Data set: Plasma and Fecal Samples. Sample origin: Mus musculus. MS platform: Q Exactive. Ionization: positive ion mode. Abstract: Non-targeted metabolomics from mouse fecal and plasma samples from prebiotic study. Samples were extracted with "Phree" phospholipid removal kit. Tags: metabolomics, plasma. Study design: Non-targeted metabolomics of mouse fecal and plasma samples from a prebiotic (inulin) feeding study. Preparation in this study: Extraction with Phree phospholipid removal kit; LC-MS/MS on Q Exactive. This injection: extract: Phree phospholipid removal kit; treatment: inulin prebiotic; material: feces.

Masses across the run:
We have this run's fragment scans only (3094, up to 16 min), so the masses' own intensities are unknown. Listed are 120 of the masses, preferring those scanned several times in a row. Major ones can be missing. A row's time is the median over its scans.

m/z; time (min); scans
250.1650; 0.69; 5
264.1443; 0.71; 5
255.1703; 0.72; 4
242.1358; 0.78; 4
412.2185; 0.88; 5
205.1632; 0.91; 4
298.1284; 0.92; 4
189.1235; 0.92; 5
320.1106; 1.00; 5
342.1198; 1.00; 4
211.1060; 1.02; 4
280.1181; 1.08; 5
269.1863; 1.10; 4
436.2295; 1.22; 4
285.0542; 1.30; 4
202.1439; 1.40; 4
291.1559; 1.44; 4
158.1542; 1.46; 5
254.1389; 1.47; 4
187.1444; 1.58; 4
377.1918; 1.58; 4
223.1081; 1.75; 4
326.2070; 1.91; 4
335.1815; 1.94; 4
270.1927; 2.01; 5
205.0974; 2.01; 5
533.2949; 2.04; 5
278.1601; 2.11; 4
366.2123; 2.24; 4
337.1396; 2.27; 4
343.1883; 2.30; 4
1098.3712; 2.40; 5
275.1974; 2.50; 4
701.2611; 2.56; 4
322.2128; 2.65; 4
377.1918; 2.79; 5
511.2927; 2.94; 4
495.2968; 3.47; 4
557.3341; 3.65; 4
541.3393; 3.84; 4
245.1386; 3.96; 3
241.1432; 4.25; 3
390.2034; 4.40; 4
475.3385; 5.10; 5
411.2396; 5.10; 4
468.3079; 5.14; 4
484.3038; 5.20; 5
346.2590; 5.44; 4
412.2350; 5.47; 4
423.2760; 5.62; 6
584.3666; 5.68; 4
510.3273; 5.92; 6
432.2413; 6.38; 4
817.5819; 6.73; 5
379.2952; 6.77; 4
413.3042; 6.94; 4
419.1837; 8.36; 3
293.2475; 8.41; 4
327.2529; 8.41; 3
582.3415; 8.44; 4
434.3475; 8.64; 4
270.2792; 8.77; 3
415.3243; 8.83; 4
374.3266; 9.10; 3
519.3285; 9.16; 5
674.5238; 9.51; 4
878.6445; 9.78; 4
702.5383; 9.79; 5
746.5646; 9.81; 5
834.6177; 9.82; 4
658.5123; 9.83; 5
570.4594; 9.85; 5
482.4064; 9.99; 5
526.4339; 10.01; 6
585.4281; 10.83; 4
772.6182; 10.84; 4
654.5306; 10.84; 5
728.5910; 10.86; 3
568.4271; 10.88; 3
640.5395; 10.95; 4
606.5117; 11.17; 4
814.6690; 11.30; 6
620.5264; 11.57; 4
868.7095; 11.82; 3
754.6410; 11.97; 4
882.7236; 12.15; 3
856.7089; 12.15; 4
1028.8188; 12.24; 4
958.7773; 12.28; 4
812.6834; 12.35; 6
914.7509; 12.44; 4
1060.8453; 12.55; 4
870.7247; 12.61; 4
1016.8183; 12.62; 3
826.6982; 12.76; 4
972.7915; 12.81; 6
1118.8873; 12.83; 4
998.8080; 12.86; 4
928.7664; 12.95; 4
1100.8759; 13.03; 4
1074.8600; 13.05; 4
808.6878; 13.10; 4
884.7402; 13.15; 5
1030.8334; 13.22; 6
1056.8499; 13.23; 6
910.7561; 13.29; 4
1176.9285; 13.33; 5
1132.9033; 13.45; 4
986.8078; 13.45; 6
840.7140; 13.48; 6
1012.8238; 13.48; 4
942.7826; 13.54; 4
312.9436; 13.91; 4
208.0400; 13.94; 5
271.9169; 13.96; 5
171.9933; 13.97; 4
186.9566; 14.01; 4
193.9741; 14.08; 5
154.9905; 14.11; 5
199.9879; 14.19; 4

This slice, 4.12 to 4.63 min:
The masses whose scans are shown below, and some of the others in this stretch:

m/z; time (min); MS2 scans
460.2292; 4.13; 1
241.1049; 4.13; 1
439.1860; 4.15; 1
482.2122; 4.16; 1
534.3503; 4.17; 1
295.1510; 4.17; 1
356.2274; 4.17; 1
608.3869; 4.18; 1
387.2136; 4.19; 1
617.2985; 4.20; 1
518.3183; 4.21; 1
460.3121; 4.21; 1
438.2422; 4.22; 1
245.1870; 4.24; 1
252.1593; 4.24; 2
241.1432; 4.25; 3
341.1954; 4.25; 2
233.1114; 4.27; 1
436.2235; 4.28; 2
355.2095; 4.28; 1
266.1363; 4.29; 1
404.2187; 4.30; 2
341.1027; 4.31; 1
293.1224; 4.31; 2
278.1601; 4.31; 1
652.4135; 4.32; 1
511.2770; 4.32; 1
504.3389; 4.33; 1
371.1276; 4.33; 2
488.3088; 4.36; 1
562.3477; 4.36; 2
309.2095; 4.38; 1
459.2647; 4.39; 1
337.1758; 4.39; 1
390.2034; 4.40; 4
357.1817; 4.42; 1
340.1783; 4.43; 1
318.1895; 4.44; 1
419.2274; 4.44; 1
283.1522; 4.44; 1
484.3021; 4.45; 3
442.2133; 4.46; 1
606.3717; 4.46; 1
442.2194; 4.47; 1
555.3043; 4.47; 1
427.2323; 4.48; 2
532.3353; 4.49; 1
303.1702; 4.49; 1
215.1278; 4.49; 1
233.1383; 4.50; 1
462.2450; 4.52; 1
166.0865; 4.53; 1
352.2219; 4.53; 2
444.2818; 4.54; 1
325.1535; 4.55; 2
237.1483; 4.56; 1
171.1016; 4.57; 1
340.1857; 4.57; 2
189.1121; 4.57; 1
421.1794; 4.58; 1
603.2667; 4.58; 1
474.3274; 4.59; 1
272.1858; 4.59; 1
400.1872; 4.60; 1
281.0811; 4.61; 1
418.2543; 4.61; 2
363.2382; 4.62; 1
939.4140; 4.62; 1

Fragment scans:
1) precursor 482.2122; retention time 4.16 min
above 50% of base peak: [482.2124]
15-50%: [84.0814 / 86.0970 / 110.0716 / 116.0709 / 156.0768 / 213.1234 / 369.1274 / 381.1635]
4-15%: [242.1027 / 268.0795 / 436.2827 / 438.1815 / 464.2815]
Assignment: Tentative composition C20H33N3NaO9+. (p = 0.57).
Peak assignments: 84.0814 C5H10N+; 86.0970 C5H12N+; 110.0716 C5H8N3+; 116.0709 C5H10NO2+; 156.0768 C6H10N3O2+; 213.1234 C10H17N2O3+; 242.1027 C11H16NO5+; 268.0795 C10H15NNaO6+; 369.1274 C14H22N2NaO8+; 381.1635 C16H26N2NaO7+; 482.2124 precursor

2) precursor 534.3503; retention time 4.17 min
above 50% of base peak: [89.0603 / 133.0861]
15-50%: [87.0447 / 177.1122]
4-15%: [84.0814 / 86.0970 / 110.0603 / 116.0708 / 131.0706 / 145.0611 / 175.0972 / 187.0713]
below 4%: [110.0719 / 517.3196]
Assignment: Composition C23H52NO12+; not identified further. (p = 0.99). Class: Organooxygen compounds.
Peak assignments: 87.0447 C4H7O2+; 89.0603 C4H9O2+; 131.0706 C6H11O3+; 133.0861 C6H13O3+; 175.0972 C8H15O4+; 177.1122 C8H17O4+

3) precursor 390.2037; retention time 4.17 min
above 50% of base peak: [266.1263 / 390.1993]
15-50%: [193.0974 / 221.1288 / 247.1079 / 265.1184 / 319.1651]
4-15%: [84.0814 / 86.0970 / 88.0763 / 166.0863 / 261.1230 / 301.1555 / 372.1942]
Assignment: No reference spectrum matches. Ranked ion formulas (unconfirmed): C20H28N3O5+ 0.17. Low-mass fragments fit 88.0763 C4H10NO+, 86.0970 C5H12N+, 84.0814 C5H10N+.

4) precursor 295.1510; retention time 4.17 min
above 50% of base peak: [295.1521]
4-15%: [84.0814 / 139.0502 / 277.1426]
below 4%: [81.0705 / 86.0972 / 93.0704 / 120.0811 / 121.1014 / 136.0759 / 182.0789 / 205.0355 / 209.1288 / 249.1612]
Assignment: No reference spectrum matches. No formula scored well. Low-mass fragments fit 121.1014 C9H13+, 93.0704 C7H9+, 86.0972 C5H12N+, 84.0814 C5H10N+, 81.0705 C6H9+. Commonly read as 86.0972 (leucine or isoleucine immonium), 84.0814 (lysine or pipecolate immonium), though other structures fit.

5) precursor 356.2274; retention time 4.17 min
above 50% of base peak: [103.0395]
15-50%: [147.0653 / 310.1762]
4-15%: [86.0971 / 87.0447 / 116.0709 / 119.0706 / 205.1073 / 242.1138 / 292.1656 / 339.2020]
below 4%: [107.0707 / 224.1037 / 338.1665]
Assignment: C15H34NO8+; most likely C15H30O8 as [M+NH4]+. No structure assigned. (p = 0.92).
Peak assignments: 87.0447 C4H7O2+; 103.0395 C4H7O3+; 119.0706 C5H11O3+; 147.0653 C6H11O4+; 339.2020 C15H31O8+ (NH3 lost)

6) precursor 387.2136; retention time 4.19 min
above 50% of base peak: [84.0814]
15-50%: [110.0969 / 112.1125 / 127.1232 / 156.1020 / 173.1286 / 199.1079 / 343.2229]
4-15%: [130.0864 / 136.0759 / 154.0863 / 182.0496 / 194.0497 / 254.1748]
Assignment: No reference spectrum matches. Ranked ion formulas (unconfirmed): C18H31N2O7+ 0.14. Low-mass fragments fit 156.1020 C8H14NO2+, 136.0759 C8H10NO+, 130.0864 C6H12NO2+, 127.1232 C7H15N2+, 112.1125 C7H14N+, 110.0969 C7H12N+, 84.0814 C5H10N+. Commonly read as 84.0814 (lysine or pipecolate immonium), though other structures fit.

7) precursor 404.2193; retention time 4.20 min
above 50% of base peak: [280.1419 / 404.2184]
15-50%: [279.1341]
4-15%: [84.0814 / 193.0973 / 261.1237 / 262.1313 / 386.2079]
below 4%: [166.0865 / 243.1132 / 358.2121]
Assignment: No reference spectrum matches. Ranked ion formulas (unconfirmed): C21H30N3O5+ 0.25. Low-mass fragments fit 84.0814 C5H10N+.

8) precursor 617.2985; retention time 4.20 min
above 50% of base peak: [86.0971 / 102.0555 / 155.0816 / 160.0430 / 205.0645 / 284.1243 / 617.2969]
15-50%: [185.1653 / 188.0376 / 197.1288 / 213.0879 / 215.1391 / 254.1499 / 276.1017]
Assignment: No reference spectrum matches. No formula scored well. Low-mass fragments fit 102.0555 C4H8NO2+, 86.0971 C5H12N+. Commonly read as 86.0971 (leucine or isoleucine immonium), though other structures fit.

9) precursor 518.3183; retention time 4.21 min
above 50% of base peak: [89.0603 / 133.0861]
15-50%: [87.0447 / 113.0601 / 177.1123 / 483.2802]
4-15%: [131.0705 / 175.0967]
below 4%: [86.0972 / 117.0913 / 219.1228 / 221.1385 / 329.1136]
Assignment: C22H48NO12+; most likely C22H44O12 as [M+NH4]+. No structure assigned. (p = 0.86).
Peak assignments: 87.0447 C4H7O2+; 89.0603 C4H9O2+; 113.0601 C6H9O2+; 131.0705 C6H11O3+; 133.0861 C6H13O3+; 175.0967 C8H15O4+; 177.1123 C8H17O4+; 483.2802 C22H43O11+ (H2O + NH3 lost)
Ranked candidates for C22H44O12 [M+NH4]+: 18% COC(=O)CCOCCOCCOCCOCCOCCOCCOCCOCCOCCO; 4% O=CCOCCOCCOCCOCCOCCOCCOCCOCCOCCOCCO (in silico); 78% none of these

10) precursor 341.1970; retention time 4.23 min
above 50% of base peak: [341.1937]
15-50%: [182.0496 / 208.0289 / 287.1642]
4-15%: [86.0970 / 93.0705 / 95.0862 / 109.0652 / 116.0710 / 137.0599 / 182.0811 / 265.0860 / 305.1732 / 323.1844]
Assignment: Likely metal adduct ion. (p = 0.53)

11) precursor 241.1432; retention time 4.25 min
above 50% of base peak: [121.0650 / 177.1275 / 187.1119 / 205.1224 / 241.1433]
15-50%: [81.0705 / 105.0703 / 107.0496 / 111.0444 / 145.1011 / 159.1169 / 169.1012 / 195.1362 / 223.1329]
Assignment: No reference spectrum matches. No formula scored well. Neutral losses: H2O to 223.1329, 2 H2O to 205.1224, 3 H2O to 187.1119, CH2O2 + H2O to 177.1275. Low-mass fragments fit 121.0650 C8H9O+, 111.0444 C6H7O2+, 107.0496 C7H7O+, 105.0703 C8H9+, 81.0705 C6H9+.

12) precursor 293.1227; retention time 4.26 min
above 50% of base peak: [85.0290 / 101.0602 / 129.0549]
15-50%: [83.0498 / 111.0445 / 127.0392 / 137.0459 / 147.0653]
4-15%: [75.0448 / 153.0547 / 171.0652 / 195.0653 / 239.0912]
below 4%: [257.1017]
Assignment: Tentative composition C12H21O8+. (p = 0.77).
Peak assignments: 75.0448 C3H7O2+; 83.0498 C5H7O+; 85.0290 C4H5O2+; 101.0602 C5H9O2+; 111.0445 C6H7O2+; 127.0392 C6H7O3+; 129.0549 C6H9O3+; 147.0653 C6H11O4+; 153.0547 C8H9O3+; 171.0652 C8H11O4+; 195.0653 C10H11O4+; 239.0912 C12H15O5+ (3 H2O lost)

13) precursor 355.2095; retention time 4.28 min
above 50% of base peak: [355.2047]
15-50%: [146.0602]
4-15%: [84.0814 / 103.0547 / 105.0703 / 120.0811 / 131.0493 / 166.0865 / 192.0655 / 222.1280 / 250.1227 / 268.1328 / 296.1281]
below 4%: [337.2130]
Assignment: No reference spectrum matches. No formula scored well. Low-mass fragments fit 120.0811 C8H10N+, 105.0703 C8H9+, 103.0547 C8H7+, 84.0814 C5H10N+. Commonly read as 120.0811 (phenylalanine immonium), though other structures fit.

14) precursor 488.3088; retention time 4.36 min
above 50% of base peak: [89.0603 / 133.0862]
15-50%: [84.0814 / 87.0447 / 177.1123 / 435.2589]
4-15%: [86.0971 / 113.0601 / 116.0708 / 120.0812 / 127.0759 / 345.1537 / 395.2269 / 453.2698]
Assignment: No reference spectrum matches. Ranked ion formulas (unconfirmed): C21H46NO11+ 0.55. If C21H46NO11+: fragments: 453.2698 C21H41O10+, 435.2589 C21H39O9+, 395.2269 C18H35O9+, 177.1123 C8H17O4+, 133.0862 C6H13O3+, 127.0759 C7H11O2+, 120.0812 C8H10N+, 116.0708 C5H10NO2+, 113.0601 C6H9O2+, 89.0603 C4H9O2+, 87.0447 C4H7O2+, 86.0971 C5H12N+, 84.0814 C5H10N+.

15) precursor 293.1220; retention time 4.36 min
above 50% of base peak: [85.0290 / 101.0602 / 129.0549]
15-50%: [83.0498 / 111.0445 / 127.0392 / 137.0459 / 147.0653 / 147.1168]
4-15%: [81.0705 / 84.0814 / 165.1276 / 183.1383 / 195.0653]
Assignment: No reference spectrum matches. No formula scored well. Neutral losses: C6H10O4 to 147.0653. Low-mass fragments fit 165.1276 C11H17O+, 147.1168 C11H15+, 137.0459 C5H5N4O+, 129.0549 C6H9O3+, 127.0392 C6H7O3+, 111.0445 C6H7O2+, 101.0602 C5H9O2+, 85.0290 C4H5O2+, 84.0814 C5H10N+, 83.0498 C5H7O+, 81.0705 C6H9+.

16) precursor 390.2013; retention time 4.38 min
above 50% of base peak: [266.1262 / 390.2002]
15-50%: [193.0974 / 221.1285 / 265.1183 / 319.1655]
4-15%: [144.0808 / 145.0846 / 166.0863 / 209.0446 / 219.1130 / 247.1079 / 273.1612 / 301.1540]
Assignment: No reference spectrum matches. Ranked ion formulas (unconfirmed): C20H28N3O5+ 0.10. Low-mass fragments fit 144.0808 C10H10N+.

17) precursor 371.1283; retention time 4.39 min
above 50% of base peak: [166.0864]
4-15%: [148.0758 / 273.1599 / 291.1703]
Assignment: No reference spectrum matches. Ranked ion formulas (unconfirmed): C16H23N2O6S+ 0.16.

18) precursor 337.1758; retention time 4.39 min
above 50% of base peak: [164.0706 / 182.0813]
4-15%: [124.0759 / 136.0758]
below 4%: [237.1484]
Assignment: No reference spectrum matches. Ranked ion formulas (unconfirmed): C17H25N2O5+ 0.82. Top candidate: [M+H]+ of C17H24N2O5. If C17H25N2O5+: fragments: 182.0813 C9H12NO3+, 164.0706 C9H10NO2+, 136.0758 C8H10NO+, 124.0759 C7H10NO+.

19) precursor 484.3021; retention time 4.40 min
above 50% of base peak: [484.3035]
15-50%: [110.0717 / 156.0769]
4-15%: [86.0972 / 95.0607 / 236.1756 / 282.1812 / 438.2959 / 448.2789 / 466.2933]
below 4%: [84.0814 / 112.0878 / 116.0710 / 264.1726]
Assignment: Tentative composition C24H42N3O7+. (p = 0.62).
Peak assignments: 84.0814 C5H10N+; 86.0972 C5H12N+; 95.0607 C5H7N2+; 110.0717 C5H8N3+; 112.0878 C5H10N3+; 116.0710 C5H10NO2+; 156.0769 C6H10N3O2+; 236.1756 C13H22N3O+; 282.1812 C14H24N3O3+; 438.2959 C23H40N3O5+ (CH2O2 lost); 466.2933 C24H40N3O6+ (H2O lost); 484.3035 precursor

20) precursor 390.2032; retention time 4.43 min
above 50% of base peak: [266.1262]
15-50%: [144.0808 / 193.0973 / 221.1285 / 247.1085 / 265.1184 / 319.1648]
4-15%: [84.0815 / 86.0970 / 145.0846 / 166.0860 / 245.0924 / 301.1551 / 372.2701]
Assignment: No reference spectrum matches. Ranked ion formulas (unconfirmed): C20H28N3O5+ 0.42. Low-mass fragments fit 144.0808 C10H10N+, 86.0970 C5H12N+, 84.0815 C5H10N+.

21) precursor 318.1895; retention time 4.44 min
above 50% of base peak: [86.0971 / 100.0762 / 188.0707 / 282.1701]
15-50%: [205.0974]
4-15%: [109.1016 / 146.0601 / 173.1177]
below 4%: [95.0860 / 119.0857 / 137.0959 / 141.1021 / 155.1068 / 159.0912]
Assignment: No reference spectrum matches. No formula scored well. Low-mass fragments fit 100.0762 C5H10NO+, 86.0971 C5H12N+. Commonly read as 86.0971 (leucine or isoleucine immonium), though other structures fit.

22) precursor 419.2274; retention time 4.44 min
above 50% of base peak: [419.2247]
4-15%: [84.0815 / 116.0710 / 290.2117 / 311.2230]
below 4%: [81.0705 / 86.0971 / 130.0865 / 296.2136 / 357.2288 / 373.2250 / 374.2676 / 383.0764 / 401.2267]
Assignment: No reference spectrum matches. No formula scored well. Low-mass fragments fit 130.0865 C6H12NO2+, 116.0710 C5H10NO2+, 86.0971 C5H12N+, 84.0815 C5H10N+, 81.0705 C6H9+. Commonly read as 86.0971 (leucine or isoleucine immonium), 84.0815 (lysine or pipecolate immonium), though other structures fit.

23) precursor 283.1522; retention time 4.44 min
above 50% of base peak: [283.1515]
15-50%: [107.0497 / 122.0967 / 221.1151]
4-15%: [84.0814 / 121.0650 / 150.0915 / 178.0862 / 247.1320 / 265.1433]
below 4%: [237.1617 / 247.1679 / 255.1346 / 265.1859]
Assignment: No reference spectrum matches. No formula scored well. Neutral losses: 2 H2O to 247.1320. Low-mass fragments fit 150.0915 C9H12NO+, 122.0967 C8H12N+, 84.0814 C5H10N+. Commonly read as 84.0814 (lysine or pipecolate immonium), though other structures fit.

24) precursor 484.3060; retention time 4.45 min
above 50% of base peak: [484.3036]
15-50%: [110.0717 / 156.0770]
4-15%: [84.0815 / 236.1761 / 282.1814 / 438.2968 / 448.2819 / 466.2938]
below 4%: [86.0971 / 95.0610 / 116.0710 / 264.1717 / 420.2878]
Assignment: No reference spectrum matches. No formula scored well. Low-mass fragments fit 156.0770 C6H10N3O2+, 116.0710 C5H10NO2+, 95.0610 C5H7N2+, 86.0971 C5H12N+, 84.0815 C5H10N+. Commonly read as 84.0815 (lysine or pipecolate immonium), though other structures fit.

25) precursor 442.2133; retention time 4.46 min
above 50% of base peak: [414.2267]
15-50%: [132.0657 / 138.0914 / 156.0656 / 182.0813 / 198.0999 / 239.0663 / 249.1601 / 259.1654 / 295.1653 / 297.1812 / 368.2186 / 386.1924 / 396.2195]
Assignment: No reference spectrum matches. No formula scored well. Low-mass fragments fit 138.0914 C8H12NO+, 132.0657 C5H10NO3+.

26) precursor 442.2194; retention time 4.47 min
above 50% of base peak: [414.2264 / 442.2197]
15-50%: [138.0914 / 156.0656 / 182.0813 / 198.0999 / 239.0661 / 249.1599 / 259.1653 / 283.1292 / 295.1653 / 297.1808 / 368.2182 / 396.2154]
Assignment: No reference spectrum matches. No formula scored well. Neutral losses: CO to 414.2264, CH2O2 to 396.2154, C2H2O3 to 368.2182. Low-mass fragments fit 138.0914 C8H12NO+.

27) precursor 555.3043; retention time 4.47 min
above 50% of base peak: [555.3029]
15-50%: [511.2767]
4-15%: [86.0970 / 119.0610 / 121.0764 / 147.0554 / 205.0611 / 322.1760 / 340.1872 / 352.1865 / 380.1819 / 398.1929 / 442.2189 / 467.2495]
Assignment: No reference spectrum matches. No formula scored well. Low-mass fragments fit 121.0764 C7H9N2+, 119.0610 C7H7N2+, 86.0970 C5H12N+. Commonly read as 86.0970 (leucine or isoleucine immonium), though other structures fit.

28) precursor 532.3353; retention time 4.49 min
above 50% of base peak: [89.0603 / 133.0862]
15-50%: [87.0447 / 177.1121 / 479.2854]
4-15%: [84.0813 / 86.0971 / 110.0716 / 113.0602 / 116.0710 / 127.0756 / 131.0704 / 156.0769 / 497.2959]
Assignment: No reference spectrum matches. No formula scored well. Low-mass fragments fit 156.0769 C6H10N3O2+, 133.0862 C6H13O3+, 131.0704 C6H11O3+, 127.0756 C7H11O2+, 116.0710 C5H10NO2+, 113.0602 C6H9O2+, 110.0716 C5H8N3+, 89.0603 C4H9O2+, 87.0447 C4H7O2+, 86.0971 C5H12N+, 84.0813 C5H10N+. Commonly read as 133.0862 (polyethylene glycol unit), 89.0603 (polyethylene glycol unit), though other structures fit.

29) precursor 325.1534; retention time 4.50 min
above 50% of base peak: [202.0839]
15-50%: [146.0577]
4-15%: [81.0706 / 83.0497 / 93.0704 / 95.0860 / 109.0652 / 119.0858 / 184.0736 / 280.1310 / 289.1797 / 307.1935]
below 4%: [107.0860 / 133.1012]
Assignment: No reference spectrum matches. No formula scored well. Low-mass fragments fit 93.0704 C7H9+, 83.0497 C5H7O+, 81.0706 C6H9+.

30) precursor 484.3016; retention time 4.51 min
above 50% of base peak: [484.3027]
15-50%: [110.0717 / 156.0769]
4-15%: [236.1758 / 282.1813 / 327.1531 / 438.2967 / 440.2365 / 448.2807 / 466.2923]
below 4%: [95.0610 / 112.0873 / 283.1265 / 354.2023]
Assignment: Tentative composition C24H42N3O7+. (p = 0.62).
Peak assignments: 95.0610 C5H7N2+; 110.0717 C5H8N3+; 112.0873 C5H10N3+; 156.0769 C6H10N3O2+; 236.1758 C13H22N3O+; 282.1813 C14H24N3O3+; 354.2023 C17H28N3O5+; 438.2967 C23H40N3O5+ (CH2O2 lost); 448.2807 C24H38N3O5+ (2 H2O lost); 466.2923 C24H40N3O6+ (H2O lost); 484.3027 precursor

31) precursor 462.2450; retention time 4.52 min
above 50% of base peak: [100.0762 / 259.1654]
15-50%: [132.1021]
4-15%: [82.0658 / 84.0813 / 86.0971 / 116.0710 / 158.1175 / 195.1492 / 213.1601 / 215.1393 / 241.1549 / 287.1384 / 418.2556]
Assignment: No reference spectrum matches. Ranked ion formulas (unconfirmed): C20H36N3O9+ 0.34. Neutral losses: CO2 to 418.2556, C8H13NO5 to 259.1654. Low-mass fragments fit 132.1021 C6H14NO2+, 116.0710 C5H10NO2+, 100.0762 C5H10NO+, 86.0971 C5H12N+, 84.0813 C5H10N+, 82.0658 C5H8N+.

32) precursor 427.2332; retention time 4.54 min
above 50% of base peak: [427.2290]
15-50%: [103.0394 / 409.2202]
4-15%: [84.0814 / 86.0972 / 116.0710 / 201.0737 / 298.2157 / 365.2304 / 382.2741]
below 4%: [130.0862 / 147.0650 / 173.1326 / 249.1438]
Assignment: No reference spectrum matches. No formula scored well. Low-mass fragments fit 173.1326 C13H17+, 116.0710 C5H10NO2+, 103.0394 C4H7O3+, 86.0972 C5H12N+, 84.0814 C5H10N+. Commonly read as 86.0972 (leucine or isoleucine immonium), 84.0814 (lysine or pipecolate immonium), though other structures fit.

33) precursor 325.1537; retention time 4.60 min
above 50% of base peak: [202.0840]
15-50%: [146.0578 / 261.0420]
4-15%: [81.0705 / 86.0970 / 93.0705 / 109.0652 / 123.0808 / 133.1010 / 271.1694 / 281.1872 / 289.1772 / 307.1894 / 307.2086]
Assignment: Tentative composition C17H22N2NaO3+. This ion alone may not settle the call. (p = 0.51).
Peak assignments: 81.0705 C6H9+; 86.0970 C5H12N+; 93.0705 C7H9+; 109.0652 C7H9O+; 123.0808 C8H11O+; 133.1010 C10H13+; 146.0578 C7H9NNaO+; 202.0840 C10H13NNaO2+

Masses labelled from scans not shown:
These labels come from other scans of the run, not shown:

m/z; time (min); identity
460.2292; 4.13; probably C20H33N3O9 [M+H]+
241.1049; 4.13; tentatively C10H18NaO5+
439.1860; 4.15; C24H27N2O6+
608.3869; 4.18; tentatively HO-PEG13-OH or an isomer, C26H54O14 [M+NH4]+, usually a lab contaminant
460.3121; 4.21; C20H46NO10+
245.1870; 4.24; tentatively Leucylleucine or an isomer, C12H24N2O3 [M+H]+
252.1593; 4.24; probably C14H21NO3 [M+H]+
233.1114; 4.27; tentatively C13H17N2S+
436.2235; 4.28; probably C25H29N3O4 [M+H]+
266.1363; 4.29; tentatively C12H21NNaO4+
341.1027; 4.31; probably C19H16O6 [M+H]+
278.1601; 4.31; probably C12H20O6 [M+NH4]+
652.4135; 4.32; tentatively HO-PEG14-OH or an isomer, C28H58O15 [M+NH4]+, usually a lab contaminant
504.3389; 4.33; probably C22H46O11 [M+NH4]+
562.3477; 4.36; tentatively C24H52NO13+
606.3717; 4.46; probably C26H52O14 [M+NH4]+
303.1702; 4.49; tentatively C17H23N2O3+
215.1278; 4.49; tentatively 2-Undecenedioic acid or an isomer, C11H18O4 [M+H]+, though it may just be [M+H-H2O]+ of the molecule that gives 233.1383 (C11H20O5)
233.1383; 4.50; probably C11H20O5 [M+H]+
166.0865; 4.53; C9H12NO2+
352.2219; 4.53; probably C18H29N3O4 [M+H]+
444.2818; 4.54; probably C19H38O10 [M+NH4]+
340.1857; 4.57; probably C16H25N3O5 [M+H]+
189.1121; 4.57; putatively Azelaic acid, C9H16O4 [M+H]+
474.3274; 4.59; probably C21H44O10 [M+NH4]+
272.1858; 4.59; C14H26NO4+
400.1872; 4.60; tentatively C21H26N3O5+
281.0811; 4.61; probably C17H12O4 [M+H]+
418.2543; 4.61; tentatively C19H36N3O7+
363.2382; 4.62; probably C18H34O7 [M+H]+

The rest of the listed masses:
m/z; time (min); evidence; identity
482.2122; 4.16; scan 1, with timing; probably [M+Na]+ of the molecule that gives 460.2292 (C20H33N3O9)
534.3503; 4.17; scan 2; C23H52NO12+
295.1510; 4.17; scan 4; unlabelled
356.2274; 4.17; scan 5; probably C15H30O8 [M+NH4]+
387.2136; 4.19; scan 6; unlabelled
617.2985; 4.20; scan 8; unlabelled
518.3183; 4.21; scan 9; probably C22H44O12 [M+NH4]+
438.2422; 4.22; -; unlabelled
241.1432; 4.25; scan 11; unlabelled
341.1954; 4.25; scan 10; probably a metal adduct ion
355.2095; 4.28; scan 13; unlabelled
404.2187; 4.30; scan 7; unlabelled
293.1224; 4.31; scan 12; tentatively C12H21O8+
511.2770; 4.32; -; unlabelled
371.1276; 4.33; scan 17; unlabelled
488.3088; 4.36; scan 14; unlabelled
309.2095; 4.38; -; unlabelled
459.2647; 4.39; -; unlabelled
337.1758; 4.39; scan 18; unlabelled
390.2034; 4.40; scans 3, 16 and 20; unlabelled
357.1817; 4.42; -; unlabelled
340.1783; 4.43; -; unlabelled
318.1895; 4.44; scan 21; unlabelled
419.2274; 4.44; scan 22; unlabelled
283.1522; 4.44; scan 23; unlabelled
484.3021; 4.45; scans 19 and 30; tentatively C24H42N3O7+
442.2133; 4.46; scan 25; unlabelled
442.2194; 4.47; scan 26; unlabelled
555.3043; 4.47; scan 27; unlabelled
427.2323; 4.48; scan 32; unlabelled
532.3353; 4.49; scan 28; unlabelled
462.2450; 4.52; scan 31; unlabelled
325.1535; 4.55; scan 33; tentatively C17H22N2NaO3+
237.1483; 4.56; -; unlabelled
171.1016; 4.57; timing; probably [M+H-H2O]+ of the molecule that gives 189.1121 (putatively Azelaic acid)
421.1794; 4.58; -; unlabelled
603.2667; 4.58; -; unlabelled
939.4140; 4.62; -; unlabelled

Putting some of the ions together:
- At 4.13 min, 2 masses probably come from one molecule, C20H33N3O9: 460.2292 [M+H]+ and 482.2122 [M+Na]+.
- At 4.57 min, 2 masses probably come from one molecule, putatively Azelaic acid (C9H16O4): 189.1121 [M+H]+ and 171.1016 [M+H-H2O]+.